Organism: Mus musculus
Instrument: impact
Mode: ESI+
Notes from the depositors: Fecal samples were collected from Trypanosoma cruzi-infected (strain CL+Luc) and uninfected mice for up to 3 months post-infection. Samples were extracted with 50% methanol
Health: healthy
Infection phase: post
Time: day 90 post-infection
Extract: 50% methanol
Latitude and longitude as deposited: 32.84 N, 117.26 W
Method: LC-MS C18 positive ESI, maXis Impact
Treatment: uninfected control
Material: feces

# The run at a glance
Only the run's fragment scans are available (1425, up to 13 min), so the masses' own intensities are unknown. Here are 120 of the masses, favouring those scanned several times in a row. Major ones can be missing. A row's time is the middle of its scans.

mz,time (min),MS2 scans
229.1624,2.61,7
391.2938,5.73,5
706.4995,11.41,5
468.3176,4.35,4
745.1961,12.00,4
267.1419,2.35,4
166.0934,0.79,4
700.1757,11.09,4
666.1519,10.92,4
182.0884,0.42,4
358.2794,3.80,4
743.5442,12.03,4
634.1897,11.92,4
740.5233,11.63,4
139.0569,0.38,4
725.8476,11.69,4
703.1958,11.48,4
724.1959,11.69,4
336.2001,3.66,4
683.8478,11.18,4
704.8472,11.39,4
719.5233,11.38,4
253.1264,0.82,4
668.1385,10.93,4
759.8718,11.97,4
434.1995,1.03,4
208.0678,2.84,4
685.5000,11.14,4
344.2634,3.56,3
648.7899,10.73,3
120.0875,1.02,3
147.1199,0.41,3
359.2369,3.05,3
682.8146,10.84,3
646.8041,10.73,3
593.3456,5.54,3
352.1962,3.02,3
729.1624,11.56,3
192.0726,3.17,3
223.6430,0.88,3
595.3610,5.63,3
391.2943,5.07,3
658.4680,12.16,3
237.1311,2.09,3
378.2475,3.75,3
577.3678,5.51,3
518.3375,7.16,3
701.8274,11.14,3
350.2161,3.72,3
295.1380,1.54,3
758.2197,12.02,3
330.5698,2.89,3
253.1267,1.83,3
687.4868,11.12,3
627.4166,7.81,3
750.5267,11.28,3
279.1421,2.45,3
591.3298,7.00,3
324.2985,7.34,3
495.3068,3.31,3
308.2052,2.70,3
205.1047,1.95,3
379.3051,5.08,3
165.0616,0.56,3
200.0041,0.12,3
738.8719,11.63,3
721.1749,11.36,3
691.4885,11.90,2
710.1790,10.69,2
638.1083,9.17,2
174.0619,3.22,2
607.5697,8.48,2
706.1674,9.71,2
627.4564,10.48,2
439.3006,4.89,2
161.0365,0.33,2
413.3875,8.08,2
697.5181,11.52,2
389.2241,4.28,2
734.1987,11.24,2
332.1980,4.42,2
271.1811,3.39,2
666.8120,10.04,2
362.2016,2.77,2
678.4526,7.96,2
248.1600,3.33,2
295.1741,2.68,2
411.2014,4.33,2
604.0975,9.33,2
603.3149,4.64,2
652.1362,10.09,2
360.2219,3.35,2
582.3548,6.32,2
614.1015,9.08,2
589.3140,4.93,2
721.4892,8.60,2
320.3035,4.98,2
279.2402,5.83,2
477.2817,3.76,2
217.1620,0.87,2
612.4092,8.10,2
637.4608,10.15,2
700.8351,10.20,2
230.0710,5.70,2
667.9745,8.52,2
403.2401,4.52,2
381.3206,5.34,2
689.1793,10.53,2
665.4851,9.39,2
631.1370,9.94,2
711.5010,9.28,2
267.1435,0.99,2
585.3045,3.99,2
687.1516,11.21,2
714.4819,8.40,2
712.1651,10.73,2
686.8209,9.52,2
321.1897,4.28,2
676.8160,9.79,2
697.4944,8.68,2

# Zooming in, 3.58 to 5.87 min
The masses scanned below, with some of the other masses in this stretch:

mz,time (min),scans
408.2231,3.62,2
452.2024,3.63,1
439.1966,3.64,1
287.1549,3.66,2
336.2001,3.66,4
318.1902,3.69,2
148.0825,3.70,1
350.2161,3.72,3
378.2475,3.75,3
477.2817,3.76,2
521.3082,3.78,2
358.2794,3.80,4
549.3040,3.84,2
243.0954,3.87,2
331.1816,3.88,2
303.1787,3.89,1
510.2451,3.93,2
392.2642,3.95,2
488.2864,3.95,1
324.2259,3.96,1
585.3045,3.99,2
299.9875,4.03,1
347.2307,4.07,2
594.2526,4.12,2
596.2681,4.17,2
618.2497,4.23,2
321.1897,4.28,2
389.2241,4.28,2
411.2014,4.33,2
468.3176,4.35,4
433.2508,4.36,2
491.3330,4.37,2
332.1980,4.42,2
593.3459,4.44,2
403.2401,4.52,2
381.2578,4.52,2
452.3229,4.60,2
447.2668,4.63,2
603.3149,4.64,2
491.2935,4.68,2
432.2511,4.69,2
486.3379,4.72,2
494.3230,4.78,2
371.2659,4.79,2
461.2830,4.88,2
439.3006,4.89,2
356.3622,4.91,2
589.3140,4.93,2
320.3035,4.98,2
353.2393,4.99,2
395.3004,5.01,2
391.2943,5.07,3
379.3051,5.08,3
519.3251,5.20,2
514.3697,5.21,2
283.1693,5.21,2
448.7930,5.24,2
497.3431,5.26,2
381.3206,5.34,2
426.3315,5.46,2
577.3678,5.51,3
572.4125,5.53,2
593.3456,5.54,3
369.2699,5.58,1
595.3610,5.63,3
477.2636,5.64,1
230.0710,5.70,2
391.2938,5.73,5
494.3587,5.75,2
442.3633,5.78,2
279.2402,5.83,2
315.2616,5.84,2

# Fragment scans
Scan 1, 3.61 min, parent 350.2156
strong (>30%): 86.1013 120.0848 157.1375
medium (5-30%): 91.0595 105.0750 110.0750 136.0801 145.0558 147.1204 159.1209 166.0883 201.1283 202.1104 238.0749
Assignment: Ion formula probably C20H32NO2S+. This scan alone may not settle the call. Much of the strong signal is not assigned to this ion.

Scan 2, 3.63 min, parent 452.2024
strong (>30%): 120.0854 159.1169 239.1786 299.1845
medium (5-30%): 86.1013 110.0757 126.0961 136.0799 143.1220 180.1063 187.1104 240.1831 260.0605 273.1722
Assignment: Candidate ion formulas, none certain: C25H30N3O3S+ 0.20.

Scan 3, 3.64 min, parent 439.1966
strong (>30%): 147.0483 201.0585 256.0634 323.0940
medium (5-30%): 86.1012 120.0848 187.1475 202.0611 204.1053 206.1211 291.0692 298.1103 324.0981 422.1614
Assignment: Likely calcium adduct ion: CaC16H35N2O9+. (p = 0.51)

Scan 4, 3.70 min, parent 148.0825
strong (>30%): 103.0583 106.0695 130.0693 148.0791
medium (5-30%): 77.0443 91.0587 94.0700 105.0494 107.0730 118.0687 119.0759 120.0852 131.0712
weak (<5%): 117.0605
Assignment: Ion C6H14NOS+, likely [M+H]+ of C6H13NOS; structure open. (p = 0.83).
Peak assignments: 148.0791 precursor; 130.0693 C6H12NS+ (loss of H2O); 120.0852 C5H14NS+ (loss of CO); 118.0687 C5H12NS+ (loss of CH2O); 106.0695 C4H12NS+ (loss of C2H2O); 103.0583 C5H11S+ (loss of CH3NO); 91.0587 C4H11S+ (loss of C2H3NO)

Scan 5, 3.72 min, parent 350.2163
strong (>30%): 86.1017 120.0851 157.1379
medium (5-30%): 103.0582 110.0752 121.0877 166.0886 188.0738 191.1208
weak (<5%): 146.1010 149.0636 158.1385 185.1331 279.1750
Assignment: Ion formula probably C20H32NO2S+. This scan alone may not settle the call. Much of the strong signal is not assigned to this ion.

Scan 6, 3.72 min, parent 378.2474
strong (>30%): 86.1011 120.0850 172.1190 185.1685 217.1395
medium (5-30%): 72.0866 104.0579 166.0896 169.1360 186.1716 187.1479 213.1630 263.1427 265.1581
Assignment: Unknown.

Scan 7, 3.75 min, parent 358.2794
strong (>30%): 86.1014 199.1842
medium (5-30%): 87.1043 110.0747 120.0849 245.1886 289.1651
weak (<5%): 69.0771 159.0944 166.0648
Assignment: Ion formula probably C20H40NO2S+. This spectrum alone may not be enough to confirm it. Much of the strong signal is not assigned to this ion.

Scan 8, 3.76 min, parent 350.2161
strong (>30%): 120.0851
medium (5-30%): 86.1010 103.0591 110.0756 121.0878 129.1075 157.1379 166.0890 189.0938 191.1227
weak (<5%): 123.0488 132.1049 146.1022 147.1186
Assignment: Ion formula probably C20H32NO2S+. This scan alone may not settle the call. (p = 0.68).
Peak assignments: 147.1186 C11H15+; 146.1022 C7H16NS+; 123.0488 C4H11O2S+; 120.0851 C5H14NS+; 103.0591 C5H11S+

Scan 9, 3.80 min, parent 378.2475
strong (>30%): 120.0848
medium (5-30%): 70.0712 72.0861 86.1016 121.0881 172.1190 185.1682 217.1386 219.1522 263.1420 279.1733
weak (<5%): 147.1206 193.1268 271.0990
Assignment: Candidate ion formulas, none certain: C22H36NO2S+ 0.10.

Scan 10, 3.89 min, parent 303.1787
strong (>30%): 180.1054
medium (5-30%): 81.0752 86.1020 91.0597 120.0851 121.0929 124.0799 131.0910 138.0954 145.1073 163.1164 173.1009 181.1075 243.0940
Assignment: Ion formula probably C11H23N6O4+. This spectrum alone may not be enough to confirm it. Much of the strong signal is not assigned to this ion.

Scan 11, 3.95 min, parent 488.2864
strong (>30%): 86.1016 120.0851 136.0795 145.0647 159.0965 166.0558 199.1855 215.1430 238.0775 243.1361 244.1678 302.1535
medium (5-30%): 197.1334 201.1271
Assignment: Unassigned.

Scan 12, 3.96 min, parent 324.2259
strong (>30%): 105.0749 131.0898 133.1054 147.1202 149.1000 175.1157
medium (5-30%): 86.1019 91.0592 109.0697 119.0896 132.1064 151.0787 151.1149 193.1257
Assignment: No confident match or formula.

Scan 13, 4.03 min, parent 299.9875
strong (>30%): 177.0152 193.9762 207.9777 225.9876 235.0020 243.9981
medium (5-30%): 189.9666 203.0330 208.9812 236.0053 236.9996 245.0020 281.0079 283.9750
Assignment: Likely metal adduct ion. (p = 0.70)

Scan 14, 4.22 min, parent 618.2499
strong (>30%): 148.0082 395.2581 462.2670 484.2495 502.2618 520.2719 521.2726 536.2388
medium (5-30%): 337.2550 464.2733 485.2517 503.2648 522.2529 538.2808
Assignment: Ion formula probably C26H46NNaO10PS+. (p = 0.58).
Ranked candidates for C26H46NO10PS [M+Na]+: CC(CCC(=O)NCCS(=O)(=O)O)C1CCC2C3C(O)CC4CC(OP(=O)(O)O)CCC4(C)C3CC(O)C12C: 0.15; other: 0.85

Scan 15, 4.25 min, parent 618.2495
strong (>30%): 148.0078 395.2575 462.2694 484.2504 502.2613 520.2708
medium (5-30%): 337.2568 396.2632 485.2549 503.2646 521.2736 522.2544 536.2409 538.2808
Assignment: Ion formula probably C26H46NNaO10PS+. (p = 0.56).
Peak assignments: 148.0078 C4H6NO3S+
Ranked candidates for C26H46NO10PS [M+Na]+: CC(CCC(=O)NCCS(=O)(=O)O)C1CCC2C3C(O)CC4CC(OP(=O)(O)O)CCC4(C)C3CC(O)C12C: 0.16; other: 0.84

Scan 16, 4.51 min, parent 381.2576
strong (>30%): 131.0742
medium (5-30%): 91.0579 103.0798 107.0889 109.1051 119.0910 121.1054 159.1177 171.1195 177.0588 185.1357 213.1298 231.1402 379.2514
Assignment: Candidate ion formulas, none certain: C21H37N2O2S+ 0.10.

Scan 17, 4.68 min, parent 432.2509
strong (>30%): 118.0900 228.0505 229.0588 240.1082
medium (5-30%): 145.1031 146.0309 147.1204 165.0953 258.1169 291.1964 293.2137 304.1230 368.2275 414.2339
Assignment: Unassigned.

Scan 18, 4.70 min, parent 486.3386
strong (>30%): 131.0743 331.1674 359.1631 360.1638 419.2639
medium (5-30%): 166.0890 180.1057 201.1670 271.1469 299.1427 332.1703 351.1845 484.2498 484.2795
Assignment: No confident match or formula.

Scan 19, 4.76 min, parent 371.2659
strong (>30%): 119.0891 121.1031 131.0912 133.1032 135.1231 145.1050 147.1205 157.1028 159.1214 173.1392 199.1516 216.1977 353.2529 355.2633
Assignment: Unknown.

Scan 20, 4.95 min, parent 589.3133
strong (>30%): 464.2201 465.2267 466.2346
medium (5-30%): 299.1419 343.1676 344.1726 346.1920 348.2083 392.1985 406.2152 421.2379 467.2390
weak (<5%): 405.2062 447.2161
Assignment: Candidate ion formulas, none certain: C31H45N2O9+ 0.12.

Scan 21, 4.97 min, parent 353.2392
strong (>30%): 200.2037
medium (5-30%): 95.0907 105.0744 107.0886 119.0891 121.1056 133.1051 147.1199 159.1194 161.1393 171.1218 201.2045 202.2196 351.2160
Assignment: Unknown.

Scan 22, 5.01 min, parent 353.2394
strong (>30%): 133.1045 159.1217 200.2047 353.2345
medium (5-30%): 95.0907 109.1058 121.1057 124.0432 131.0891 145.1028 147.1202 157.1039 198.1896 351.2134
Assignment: No annotation.

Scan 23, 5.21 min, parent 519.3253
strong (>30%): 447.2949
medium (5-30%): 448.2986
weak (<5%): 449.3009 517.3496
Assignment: Candidate ion formulas, none certain: C32H43N2O4+ 0.08.

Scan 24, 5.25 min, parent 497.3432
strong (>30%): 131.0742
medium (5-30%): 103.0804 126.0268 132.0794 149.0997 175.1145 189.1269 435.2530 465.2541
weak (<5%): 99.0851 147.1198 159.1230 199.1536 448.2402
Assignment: Candidate ion formulas, none certain: C27H49N2O4S+ 0.12.

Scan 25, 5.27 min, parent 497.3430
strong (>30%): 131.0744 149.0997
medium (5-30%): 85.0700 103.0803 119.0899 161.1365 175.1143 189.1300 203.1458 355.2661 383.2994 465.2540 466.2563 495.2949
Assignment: Candidate ion formulas, none certain: C27H49N2O4S+ 0.18.

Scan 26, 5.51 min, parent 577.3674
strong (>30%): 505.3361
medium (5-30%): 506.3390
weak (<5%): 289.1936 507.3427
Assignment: Candidate ion formulas, none certain: C33H54O6P+ 0.30.

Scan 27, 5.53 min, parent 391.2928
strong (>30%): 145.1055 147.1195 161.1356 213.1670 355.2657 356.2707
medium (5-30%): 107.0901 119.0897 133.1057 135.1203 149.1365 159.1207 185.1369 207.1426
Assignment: No annotation.

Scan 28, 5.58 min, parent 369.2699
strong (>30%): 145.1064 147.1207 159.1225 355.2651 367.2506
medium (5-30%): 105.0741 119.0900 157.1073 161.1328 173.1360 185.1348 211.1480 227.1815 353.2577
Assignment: No confident match or formula.

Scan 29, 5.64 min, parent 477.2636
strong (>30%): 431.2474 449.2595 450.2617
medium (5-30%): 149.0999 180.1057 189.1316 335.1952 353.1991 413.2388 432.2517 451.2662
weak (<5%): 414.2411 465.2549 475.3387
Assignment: Ion formula probably C25H42KO6+. This ion alone may not settle the call. Much of the strong signal is not assigned to this ion.

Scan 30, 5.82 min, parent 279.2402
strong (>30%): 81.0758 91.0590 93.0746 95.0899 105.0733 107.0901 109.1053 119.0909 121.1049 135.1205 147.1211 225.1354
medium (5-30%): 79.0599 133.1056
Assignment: No confident match or formula.

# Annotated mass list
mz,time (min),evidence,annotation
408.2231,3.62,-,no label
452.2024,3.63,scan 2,no label
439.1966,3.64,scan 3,probably a calcium adduct ion
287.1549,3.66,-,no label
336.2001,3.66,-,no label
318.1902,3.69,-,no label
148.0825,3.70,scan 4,probably C6H13NOS [M+H]+
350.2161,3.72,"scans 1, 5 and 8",tentatively C20H32NO2S+ (the spectrum may be mixed)
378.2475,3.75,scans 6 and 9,no label
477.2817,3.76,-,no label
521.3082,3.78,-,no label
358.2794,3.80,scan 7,tentatively C20H40NO2S+ (the spectrum may be mixed)
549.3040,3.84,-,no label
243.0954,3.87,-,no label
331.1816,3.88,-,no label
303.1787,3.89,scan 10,tentatively C11H23N6O4+ (the spectrum may be mixed)
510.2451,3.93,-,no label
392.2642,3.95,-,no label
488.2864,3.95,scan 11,no label
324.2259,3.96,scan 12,no label
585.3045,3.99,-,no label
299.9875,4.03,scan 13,probably a metal adduct ion
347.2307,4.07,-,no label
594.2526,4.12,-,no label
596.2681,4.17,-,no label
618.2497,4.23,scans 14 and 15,tentatively C26H46NNaO10PS+
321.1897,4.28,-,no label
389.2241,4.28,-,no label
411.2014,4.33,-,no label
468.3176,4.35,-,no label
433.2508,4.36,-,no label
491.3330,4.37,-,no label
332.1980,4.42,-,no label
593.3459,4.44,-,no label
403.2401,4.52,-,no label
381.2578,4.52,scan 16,no label
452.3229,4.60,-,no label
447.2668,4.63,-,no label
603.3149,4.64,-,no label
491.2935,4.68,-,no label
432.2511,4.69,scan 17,no label
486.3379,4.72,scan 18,no label
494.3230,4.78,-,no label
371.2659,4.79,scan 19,no label
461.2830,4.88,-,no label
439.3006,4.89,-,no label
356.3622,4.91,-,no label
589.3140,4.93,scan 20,no label
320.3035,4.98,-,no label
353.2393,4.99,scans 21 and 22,no label
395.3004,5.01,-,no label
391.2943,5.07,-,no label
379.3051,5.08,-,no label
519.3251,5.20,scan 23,no label
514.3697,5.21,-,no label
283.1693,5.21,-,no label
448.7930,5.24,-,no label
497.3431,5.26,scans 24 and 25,no label
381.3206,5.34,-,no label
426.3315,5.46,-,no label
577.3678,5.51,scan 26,no label
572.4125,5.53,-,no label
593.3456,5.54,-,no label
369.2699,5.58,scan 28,no label
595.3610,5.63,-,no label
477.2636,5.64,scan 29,tentatively C25H42KO6+ (the spectrum may be mixed)
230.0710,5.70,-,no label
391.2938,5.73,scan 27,no label
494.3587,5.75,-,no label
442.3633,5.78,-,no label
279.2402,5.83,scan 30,no label
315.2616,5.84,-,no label